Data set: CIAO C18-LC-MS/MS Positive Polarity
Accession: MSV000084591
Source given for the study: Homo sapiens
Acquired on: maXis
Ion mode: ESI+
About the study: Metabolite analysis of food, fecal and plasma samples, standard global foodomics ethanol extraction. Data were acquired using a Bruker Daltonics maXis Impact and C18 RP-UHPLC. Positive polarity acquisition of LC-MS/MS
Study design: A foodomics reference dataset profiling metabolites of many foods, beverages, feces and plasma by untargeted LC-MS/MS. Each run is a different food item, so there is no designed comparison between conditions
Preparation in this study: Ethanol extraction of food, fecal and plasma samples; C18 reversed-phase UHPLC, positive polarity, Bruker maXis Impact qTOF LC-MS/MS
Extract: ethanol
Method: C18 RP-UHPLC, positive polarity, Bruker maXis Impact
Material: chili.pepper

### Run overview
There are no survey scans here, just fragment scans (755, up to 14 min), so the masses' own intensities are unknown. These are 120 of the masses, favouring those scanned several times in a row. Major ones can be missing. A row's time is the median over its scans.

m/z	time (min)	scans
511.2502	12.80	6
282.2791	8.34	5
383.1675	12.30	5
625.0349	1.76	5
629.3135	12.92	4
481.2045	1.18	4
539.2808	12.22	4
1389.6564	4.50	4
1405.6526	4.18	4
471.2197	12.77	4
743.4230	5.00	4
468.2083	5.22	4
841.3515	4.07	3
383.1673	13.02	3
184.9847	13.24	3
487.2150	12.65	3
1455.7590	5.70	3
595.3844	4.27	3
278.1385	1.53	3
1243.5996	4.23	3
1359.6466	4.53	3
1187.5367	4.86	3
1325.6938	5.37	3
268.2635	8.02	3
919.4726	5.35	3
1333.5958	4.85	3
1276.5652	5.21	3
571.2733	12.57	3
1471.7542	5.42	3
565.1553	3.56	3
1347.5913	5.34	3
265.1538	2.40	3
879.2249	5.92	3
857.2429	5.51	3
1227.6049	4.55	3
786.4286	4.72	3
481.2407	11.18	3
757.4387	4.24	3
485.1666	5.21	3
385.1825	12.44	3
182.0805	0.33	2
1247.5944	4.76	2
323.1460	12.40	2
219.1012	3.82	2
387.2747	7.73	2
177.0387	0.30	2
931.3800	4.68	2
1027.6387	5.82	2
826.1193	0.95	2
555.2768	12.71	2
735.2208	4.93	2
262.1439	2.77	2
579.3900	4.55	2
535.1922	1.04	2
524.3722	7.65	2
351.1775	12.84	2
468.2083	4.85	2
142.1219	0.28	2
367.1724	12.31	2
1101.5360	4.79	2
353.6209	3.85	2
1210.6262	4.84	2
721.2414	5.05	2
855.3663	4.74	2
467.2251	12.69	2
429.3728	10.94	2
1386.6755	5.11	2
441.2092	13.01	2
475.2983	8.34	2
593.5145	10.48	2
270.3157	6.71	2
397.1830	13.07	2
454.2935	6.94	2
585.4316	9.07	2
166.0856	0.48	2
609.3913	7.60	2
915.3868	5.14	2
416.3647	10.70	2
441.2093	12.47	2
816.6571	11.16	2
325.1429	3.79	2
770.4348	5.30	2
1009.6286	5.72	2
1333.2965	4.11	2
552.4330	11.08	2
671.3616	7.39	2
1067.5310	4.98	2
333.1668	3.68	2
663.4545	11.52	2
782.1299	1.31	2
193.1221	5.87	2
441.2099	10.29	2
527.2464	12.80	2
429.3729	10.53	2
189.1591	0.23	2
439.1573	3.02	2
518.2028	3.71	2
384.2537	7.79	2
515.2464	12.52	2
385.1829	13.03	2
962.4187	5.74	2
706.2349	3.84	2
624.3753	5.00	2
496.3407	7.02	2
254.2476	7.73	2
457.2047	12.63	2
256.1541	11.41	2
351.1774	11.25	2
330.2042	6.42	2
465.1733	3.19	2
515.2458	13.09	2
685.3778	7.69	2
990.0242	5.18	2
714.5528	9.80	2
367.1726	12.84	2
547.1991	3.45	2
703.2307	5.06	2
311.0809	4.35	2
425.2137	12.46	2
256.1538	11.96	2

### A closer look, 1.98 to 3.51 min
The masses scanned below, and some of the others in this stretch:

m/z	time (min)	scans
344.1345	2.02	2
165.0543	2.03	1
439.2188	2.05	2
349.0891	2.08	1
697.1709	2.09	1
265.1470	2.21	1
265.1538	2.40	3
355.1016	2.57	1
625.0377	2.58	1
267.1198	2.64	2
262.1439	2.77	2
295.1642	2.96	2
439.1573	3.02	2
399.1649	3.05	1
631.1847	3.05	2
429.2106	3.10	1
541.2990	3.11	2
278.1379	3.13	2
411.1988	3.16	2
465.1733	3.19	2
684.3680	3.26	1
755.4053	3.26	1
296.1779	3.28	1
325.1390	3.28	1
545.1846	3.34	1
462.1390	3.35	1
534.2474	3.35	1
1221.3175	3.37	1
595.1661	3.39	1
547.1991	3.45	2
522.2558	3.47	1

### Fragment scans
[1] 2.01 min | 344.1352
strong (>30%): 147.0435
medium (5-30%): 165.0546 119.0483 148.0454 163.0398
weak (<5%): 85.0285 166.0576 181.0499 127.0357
Tentatively Coumaroyl Hexoside, O=C(C=Cc1ccc(O)cc1)OC1OC(CO)C(O)C(O)C1O or a related isomer (C15H18O8, [M+NH4]+).
Peaks:
- 165.0546 = C9H9O3+
- 163.0398 = C9H7O3+
- 147.0435 = C9H7O2+
- 119.0483 = C8H7O+
- 85.0285 = C4H5O2+

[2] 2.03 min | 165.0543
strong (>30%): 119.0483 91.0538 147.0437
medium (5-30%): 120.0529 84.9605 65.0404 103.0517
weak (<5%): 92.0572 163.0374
The ion is C9H9O3+.
Peaks:
- 147.0437 = C9H7O2+ loss of H2O
- 119.0483 = C8H7O+ loss of CH2O2
- 91.0538 = C7H7+ loss of C2H2O3

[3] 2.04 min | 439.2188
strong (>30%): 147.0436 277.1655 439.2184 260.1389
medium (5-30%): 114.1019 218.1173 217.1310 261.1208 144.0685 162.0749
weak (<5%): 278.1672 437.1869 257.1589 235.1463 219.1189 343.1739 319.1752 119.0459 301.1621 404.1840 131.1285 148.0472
Ion C20H31N4O7+, likely [M+H]+ of C20H30N4O7; structure open.
Peaks:
- 439.2184 = C20H31N4O7+ (precursor)
- 277.1655 = C14H21N4O2+
- 260.1389 = C14H18N3O2+
- 257.1589 = C11H21N4O3+
- 218.1173 = C13H16NO2+
- 217.1310 = C13H17N2O+
- 162.0749 = C6H12NO4+
- 147.0436 = C9H7O2+
- 114.1019 = C5H12N3+
Ranked candidates for C20H30N4O7 [M+H]+:
- N=C(NCCCCNC(=O)C=Cc1ccc(O)cc1)NC1OC(CO)C(O)C(O)C1O (in silico) (0.15)
- something else (0.85)

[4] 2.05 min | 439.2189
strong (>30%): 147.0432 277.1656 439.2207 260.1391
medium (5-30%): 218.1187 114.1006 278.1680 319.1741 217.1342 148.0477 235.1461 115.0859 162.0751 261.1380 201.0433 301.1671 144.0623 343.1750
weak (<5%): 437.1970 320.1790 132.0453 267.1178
Ion C20H31N4O7+, likely [M+H]+ of C20H30N4O7; structure open.
Peaks:
- 439.2207 = C20H31N4O7+ (precursor)
- 301.1671 = C16H21N4O2+
- 277.1656 = C14H21N4O2+
- 261.1380 = C18H17N2+
- 260.1391 = C14H18N3O2+
- 235.1461 = C18H19+
- 218.1187 = C13H16NO2+
- 217.1342 = C13H17N2O+
- 162.0751 = C6H12NO4+
- 147.0432 = C9H7O2+
- 115.0859 = C5H11N2O+
Ranked candidates for C20H30N4O7 [M+H]+:
- N=C(NCCCCNC(=O)C=Cc1ccc(O)cc1)NC1OC(CO)C(O)C(O)C1O (in silico) (0.15)
- something else (0.85)

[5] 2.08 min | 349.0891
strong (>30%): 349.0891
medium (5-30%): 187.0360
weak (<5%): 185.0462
Comes out with scan 1, and together they fit one molecule, C15H18O8, as [M+NH4]+ there and [M+Na]+ here. The ion is then C15H18NaO8+.
Peaks:
- 349.0891 = C15H18NaO8+ (precursor)
- 187.0360 = C9H8NaO3+

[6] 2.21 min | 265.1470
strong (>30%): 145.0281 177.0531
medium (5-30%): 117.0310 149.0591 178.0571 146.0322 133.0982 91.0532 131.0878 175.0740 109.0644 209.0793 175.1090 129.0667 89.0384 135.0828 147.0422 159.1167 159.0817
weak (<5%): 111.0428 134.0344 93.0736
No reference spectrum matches. No confident formula. Low-mass fragments fit 159.1167 C12H15+, 89.0384 C7H5+.

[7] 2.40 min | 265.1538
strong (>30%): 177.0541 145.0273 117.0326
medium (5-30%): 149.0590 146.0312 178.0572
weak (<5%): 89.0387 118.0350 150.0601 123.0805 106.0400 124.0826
C14H20N2O3, seen as [M+H]+. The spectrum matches Feruloylputrescine, COc1cc(C=CC(=O)NCCCCN)ccc1O (MSI level 2).
Peaks:
- 177.0541 = C10H9O3+ feruloyl acylium
- 149.0590 = C9H9O2+ (piece *C=Cc1ccc(O)c(OC)c1)
- 145.0273 = C9H5O2+
- 117.0326 = C8H5O+
- 89.0387 = C7H5+

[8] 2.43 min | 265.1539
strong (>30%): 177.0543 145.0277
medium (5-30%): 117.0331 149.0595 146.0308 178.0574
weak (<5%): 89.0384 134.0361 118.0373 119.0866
C14H20N2O3, seen as [M+H]+. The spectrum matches Feruloylputrescine, COc1cc(C=CC(=O)NCCCCN)ccc1O (MSI level 2). No standard was run, so an isomer is possible.
Peaks:
- 177.0543 = C10H9O3+ feruloyl acylium
- 149.0595 = C9H9O2+ (piece *C=Cc1ccc(O)c(OC)c1)
- 145.0277 = C9H5O2+
- 117.0331 = C8H5O+
- 89.0384 = C7H5+

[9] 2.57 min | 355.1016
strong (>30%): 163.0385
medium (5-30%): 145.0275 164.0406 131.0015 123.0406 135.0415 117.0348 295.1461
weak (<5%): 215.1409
Level 2: Chlorogenic Acid | C16H18O9 | [M+H]+ | O=C(C=Cc1ccc(O)c(O)c1)OC1CC(O)(C(=O)O)CC(O)C1O Ambiguous: Cryptochlorogenic acid (O=C(C=Cc1ccc(O)c(O)c1)OC1C(O)CC(O)(C(=O)O)CC1O) fits too.
Peaks:
- 163.0385 = C9H7O3+
- 145.0275 = C9H5O2+

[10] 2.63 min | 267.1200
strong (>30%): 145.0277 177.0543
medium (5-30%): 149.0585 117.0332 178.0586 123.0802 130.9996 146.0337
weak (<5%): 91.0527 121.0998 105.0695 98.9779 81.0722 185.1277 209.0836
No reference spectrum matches. No confident formula.

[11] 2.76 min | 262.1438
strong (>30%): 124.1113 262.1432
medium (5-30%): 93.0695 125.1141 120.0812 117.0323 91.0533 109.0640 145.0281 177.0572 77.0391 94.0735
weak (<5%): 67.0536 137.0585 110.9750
Tentatively Cochlearine, CN1C2CCC1CC(OC(=O)c1cccc(O)c1)C2 or a related isomer (C15H19NO3, [M+H]+).
Peaks:
- 262.1432 = C15H20NO3+ (precursor)
- 145.0281 = C9H5O2+
- 124.1113 = C8H14N+
- 120.0812 = C8H10N+
- 117.0323 = C8H5O+
- 109.0640 = C7H9O+
- 93.0695 = C7H9+
- 91.0533 = C7H7+
- 77.0391 = C6H5+
Ranked candidates for C15H19NO3 [M+H]+:
- Cochlearine, CN1C2CCC1CC(OC(=O)c1cccc(O)c1)C2 (0.38)
- O-(4-Hydroxybenzoyl)tropine, CN1C2CCC1CC(OC(=O)c1ccc(O)cc1)C2 (0.30)
- something else (0.32)

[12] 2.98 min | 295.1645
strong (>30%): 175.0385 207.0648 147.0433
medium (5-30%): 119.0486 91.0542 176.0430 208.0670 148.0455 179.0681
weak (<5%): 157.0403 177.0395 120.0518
The ion is C15H23N2O4+.
Peaks:
- 207.0648 = C11H11O4+ loss of C4H12N2
- 179.0681 = C10H11O3+
- 157.0403 = C9H5N2O+
- 147.0433 = C9H7O2+
- 119.0486 = C8H7O+
- 91.0542 = C7H7+

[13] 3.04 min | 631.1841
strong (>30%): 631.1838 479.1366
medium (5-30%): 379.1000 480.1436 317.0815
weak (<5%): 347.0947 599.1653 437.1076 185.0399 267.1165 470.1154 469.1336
Ion C25H36NaO17+, likely [M+Na]+ of C25H36O17; structure open.
Peaks:
- 631.1838 = C25H36NaO17+ (precursor)
- 437.1076 = C18H22NaO11+
- 185.0399 = C6H10NaO5+

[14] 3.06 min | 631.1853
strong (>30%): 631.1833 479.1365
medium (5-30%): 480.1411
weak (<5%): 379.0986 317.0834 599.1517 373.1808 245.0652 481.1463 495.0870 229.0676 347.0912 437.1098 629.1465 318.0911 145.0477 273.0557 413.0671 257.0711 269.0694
Ion C25H36NaO17+, likely [M+Na]+ of C25H36O17; structure open.
Peaks:
- 631.1833 = C25H36NaO17+ (precursor)
- 599.1517 = C24H32NaO16+ loss of CH4O
- 373.1808 = C16H30NaO8+
- 245.0652 = C10H13O7+

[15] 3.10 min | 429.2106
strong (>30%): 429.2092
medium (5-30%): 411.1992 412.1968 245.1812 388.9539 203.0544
Tentative composition C19H34NaO9+. Another ion of the same compound would help confirm this.
Peaks:
- 429.2092 = C19H34NaO9+ (precursor)
- 411.1992 = C19H32NaO8+ loss of H2O
- 203.0544 = C8H11O6+

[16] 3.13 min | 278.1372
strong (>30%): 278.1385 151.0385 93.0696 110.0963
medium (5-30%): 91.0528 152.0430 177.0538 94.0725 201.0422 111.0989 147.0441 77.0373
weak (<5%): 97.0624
C15H19NO4, seen as [M+H]+. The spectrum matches Convolidine, COc1cc(C(=O)OC2CC3CCC(C2)N3)ccc1O (MSI level 2).
Peaks:
- 278.1385 = C15H20NO4+ (precursor)
- 151.0385 = C8H7O3+ (piece *C(=O)c1ccc(O)c(OC)c1)
- 110.0963 = C7H12N+ (piece *C1CC2CCC(C1)N2)
- 93.0696 = C7H9+
- 91.0528 = C7H7+
- 77.0373 = C6H5+ phenyl

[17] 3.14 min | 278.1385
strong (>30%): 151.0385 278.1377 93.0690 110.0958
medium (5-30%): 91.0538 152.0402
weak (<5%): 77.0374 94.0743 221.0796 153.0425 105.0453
[M+H]+ of Convolidine (C15H19NO4); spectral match. c1c(C(=O)OC2CC3CCC(C2)N3)ccc(O)c1OC.
Peaks:
- 278.1377 = C15H20NO4+ (precursor)
- 151.0385 = C8H7O3+ (piece *C(=O)c1ccc(O)c(OC)c1)
- 110.0958 = C7H12N+ (piece *C1CC2CCC(C1)N2)
- 93.0690 = C7H9+
- 91.0538 = C7H7+
- 77.0374 = C6H5+ phenyl

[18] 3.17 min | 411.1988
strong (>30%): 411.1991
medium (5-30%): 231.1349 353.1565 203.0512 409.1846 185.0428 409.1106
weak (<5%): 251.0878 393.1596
Ion C19H32NaO8+, likely [M+Na]+ of C19H32O8; structure open.
Peaks:
- 411.1991 = C19H32NaO8+ (precursor)
- 251.0878 = C11H16NaO5+
- 231.1349 = C13H20NaO2+
- 203.0512 = C6H12NaO6+
Ranked candidates for C19H32O8 [M+Na]+:
- Rehmaionoside C, CC(=O)C=CC1(O)C(C)(C)CCCC1(C)OC1OC(CO)C(O)C(O)C1O (0.05)
- Dihydroroseoside, CC(C=CC1(O)C(C)CC(=O)CC1(C)C)OC1OC(CO)C(O)C(O)C1O (0.04)
- CC(=O)CC(O)C1=C(C)CC(OC2OC(CO)C(O)C(O)C2O)CC1(C)C (in silico) (0.04)
- something else (0.87)

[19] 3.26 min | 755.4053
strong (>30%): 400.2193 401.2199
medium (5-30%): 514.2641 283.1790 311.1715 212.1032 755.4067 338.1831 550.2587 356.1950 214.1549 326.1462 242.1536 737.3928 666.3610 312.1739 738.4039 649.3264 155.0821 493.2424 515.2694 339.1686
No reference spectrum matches. Candidate ion formulas, none certain: C48H55N2O6+ 0.19. Mass differences fit H2O to 737.3928.

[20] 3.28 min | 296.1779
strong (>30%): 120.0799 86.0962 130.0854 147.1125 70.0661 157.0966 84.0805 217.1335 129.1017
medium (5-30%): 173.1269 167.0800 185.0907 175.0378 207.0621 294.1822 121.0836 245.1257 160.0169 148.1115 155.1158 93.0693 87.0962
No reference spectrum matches. No confident formula. Low-mass fragments fit 148.1115 C10H14N+, 86.0962 C5H12N+, 84.0805 C5H10N+, 70.0661 C4H8N+. Commonly read as 86.0962 (leucine or isoleucine immonium), 84.0805 (lysine or pipecolate immonium), 70.0661 (proline immonium), though other structures fit.

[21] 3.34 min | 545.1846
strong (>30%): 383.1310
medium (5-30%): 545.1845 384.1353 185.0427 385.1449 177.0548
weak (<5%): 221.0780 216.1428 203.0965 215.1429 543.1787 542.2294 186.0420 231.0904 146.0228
Ion C22H34NaO14+, likely [M+Na]+ of C22H34O14; structure open.
Peaks:
- 383.1310 = C16H24NaO9+
- 221.0780 = C10H14NaO4+
- 177.0548 = C10H9O3+

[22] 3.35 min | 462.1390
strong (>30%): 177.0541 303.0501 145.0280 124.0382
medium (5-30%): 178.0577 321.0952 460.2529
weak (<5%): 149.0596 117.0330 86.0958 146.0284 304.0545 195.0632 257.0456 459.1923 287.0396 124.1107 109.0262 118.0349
Ion C22H24NO10+, likely [M+H]+ of C22H23NO10; structure open.
Peaks:
- 321.0952 = C16H17O7+
- 303.0501 = C15H11O7+
- 177.0541 = C10H9O3+
- 149.0596 = C9H9O2+
- 145.0280 = C9H5O2+
- 124.0382 = C6H6NO2+
- 117.0330 = C8H5O+
- 86.0958 = C5H12N+
Ranked candidates for C22H23NO10 [M+H]+:
- COc1cc(C=CC(=O)OCC2OC(OC(=O)c3cccnc3)C(O)C(O)C2O)ccc1O (in silico) (0.10)
- COc1cc(C=CC(=O)OCC2OC([n+]3cccc(C(=O)[O-])c3)C(O)C(O)C2O)ccc1O (in silico) (0.06)
- something else (0.84)

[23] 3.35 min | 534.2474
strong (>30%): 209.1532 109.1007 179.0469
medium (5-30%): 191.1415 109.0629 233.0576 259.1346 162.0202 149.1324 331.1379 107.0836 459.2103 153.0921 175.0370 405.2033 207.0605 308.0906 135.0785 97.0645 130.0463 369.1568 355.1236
Ion C23H40N3O9S+, likely [M+H]+ of C23H39N3O9S; structure open.
Peaks:
- 459.2103 = C21H35N2O7S+ loss of C2H5NO2
- 405.2033 = C18H33N2O6S+
- 369.1568 = C15H29O8S+
- 308.0906 = C10H18N3O6S+
- 259.1346 = C13H23O3S+
- 209.1532 = C13H21O2+
- 207.0605 = C6H11N2O6+
- 191.1415 = C13H19O+
- 162.0202 = C5H8NO3S+
- 149.1324 = C11H17+
- 109.1007 = C8H13+
- 97.0645 = C6H9O+

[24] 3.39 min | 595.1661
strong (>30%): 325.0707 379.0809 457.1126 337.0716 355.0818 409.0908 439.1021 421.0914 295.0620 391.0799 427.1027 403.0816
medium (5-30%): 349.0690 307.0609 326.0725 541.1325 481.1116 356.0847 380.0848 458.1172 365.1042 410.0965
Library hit: Vicenin 2; C27H30O15; [M+H]+; C1(O)C(CO)OC(c2c(O)c(C3OC(CO)C(O)C(O)C3O)c(O)c3c(=O)cc(-c4ccc(O)cc4)oc23)C(O)C1O. Alternative with the same formula: 5,7-dihydroxy-3-(4-hydroxyphenyl)-6,8-bis[3,4,5-trihydroxy-6-(hydroxymethyl)oxan-2-yl]chromen-4-one (O=c1c(-c2ccc(O)cc2)coc2c(C3OC(CO)C(O)C(O)C3O)c(O)c(C3OC(CO)C(O)C(O)C3O)c(O)c12).
Peaks:
- 481.1116 = C25H21O10+
- 457.1126 = C23H21O10+
- 427.1027 = C22H19O9+
- 365.1042 = C14H21O11+
- 355.0818 = C19H15O7+
- 337.0716 = C19H13O6+
- 325.0707 = C18H13O6+
- 307.0609 = C18H11O5+

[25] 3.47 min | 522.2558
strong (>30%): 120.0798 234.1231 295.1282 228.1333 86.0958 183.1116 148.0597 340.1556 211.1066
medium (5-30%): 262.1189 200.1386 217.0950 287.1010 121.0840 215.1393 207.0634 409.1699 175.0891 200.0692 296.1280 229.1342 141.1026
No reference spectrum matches. No confident formula. Low-mass fragments fit 141.1026 C7H13N2O+, 86.0958 C5H12N+. Commonly read as 86.0958 (leucine or isoleucine immonium), though other structures fit.

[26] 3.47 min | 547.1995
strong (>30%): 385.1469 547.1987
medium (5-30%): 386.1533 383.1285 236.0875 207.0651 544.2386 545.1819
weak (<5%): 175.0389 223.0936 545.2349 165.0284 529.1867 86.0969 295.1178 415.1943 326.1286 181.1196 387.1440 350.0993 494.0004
Tentative composition C22H36NaO14+.
Peaks:
- 547.1987 = C22H36NaO14+ (precursor)
- 383.1285 = C16H24NaO9+
- 223.0936 = C10H16NaO4+
- 207.0651 = C11H11O4+
- 175.0389 = C10H7O3+

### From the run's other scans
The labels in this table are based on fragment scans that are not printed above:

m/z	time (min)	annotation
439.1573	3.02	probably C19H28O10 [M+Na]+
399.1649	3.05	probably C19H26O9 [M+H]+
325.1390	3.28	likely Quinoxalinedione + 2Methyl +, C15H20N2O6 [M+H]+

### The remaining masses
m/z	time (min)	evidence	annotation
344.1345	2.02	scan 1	tentatively Coumaroyl Hexoside or an isomer, C15H18O8 [M+NH4]+
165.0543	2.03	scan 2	C9H9O3+
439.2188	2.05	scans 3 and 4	probably C20H30N4O7 [M+H]+
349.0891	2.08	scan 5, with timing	probably [M+Na]+ of the molecule that gives 344.1345 (tentatively Coumaroyl Hexoside or an isomer)
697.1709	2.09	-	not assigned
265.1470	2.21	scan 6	not assigned
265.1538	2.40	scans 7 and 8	putatively Feruloylputrescine, C14H20N2O3 [M+H]+
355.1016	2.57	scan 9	putatively Chlorogenic Acid or an isomer, C16H18O9 [M+H]+
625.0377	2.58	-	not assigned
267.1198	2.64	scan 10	not assigned
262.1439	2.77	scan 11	tentatively Cochlearine or an isomer, C15H19NO3 [M+H]+
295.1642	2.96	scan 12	C15H23N2O4+
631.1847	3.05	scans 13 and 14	probably C25H36O17 [M+Na]+
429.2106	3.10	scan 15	tentatively C19H34NaO9+
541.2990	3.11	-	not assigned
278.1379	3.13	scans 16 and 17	putatively Convolidine, C15H19NO4 [M+H]+
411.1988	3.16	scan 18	probably C19H32O8 [M+Na]+
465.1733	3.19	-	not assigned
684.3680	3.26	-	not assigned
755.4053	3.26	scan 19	not assigned
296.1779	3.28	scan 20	not assigned
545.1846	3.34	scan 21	probably C22H34O14 [M+Na]+
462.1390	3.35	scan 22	probably C22H23NO10 [M+H]+
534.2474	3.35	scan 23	probably C23H39N3O9S [M+H]+
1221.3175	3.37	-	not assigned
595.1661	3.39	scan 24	putatively Vicenin 2 or an isomer, C27H30O15 [M+H]+
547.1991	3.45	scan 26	tentatively C22H36NaO14+
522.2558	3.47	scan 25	not assigned

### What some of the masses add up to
- At 2.02 min, 2 masses probably come from one molecule, tentatively Coumaroyl Hexoside or an isomer (C15H18O8): 344.1345 [M+NH4]+ and 349.0891 [M+Na]+.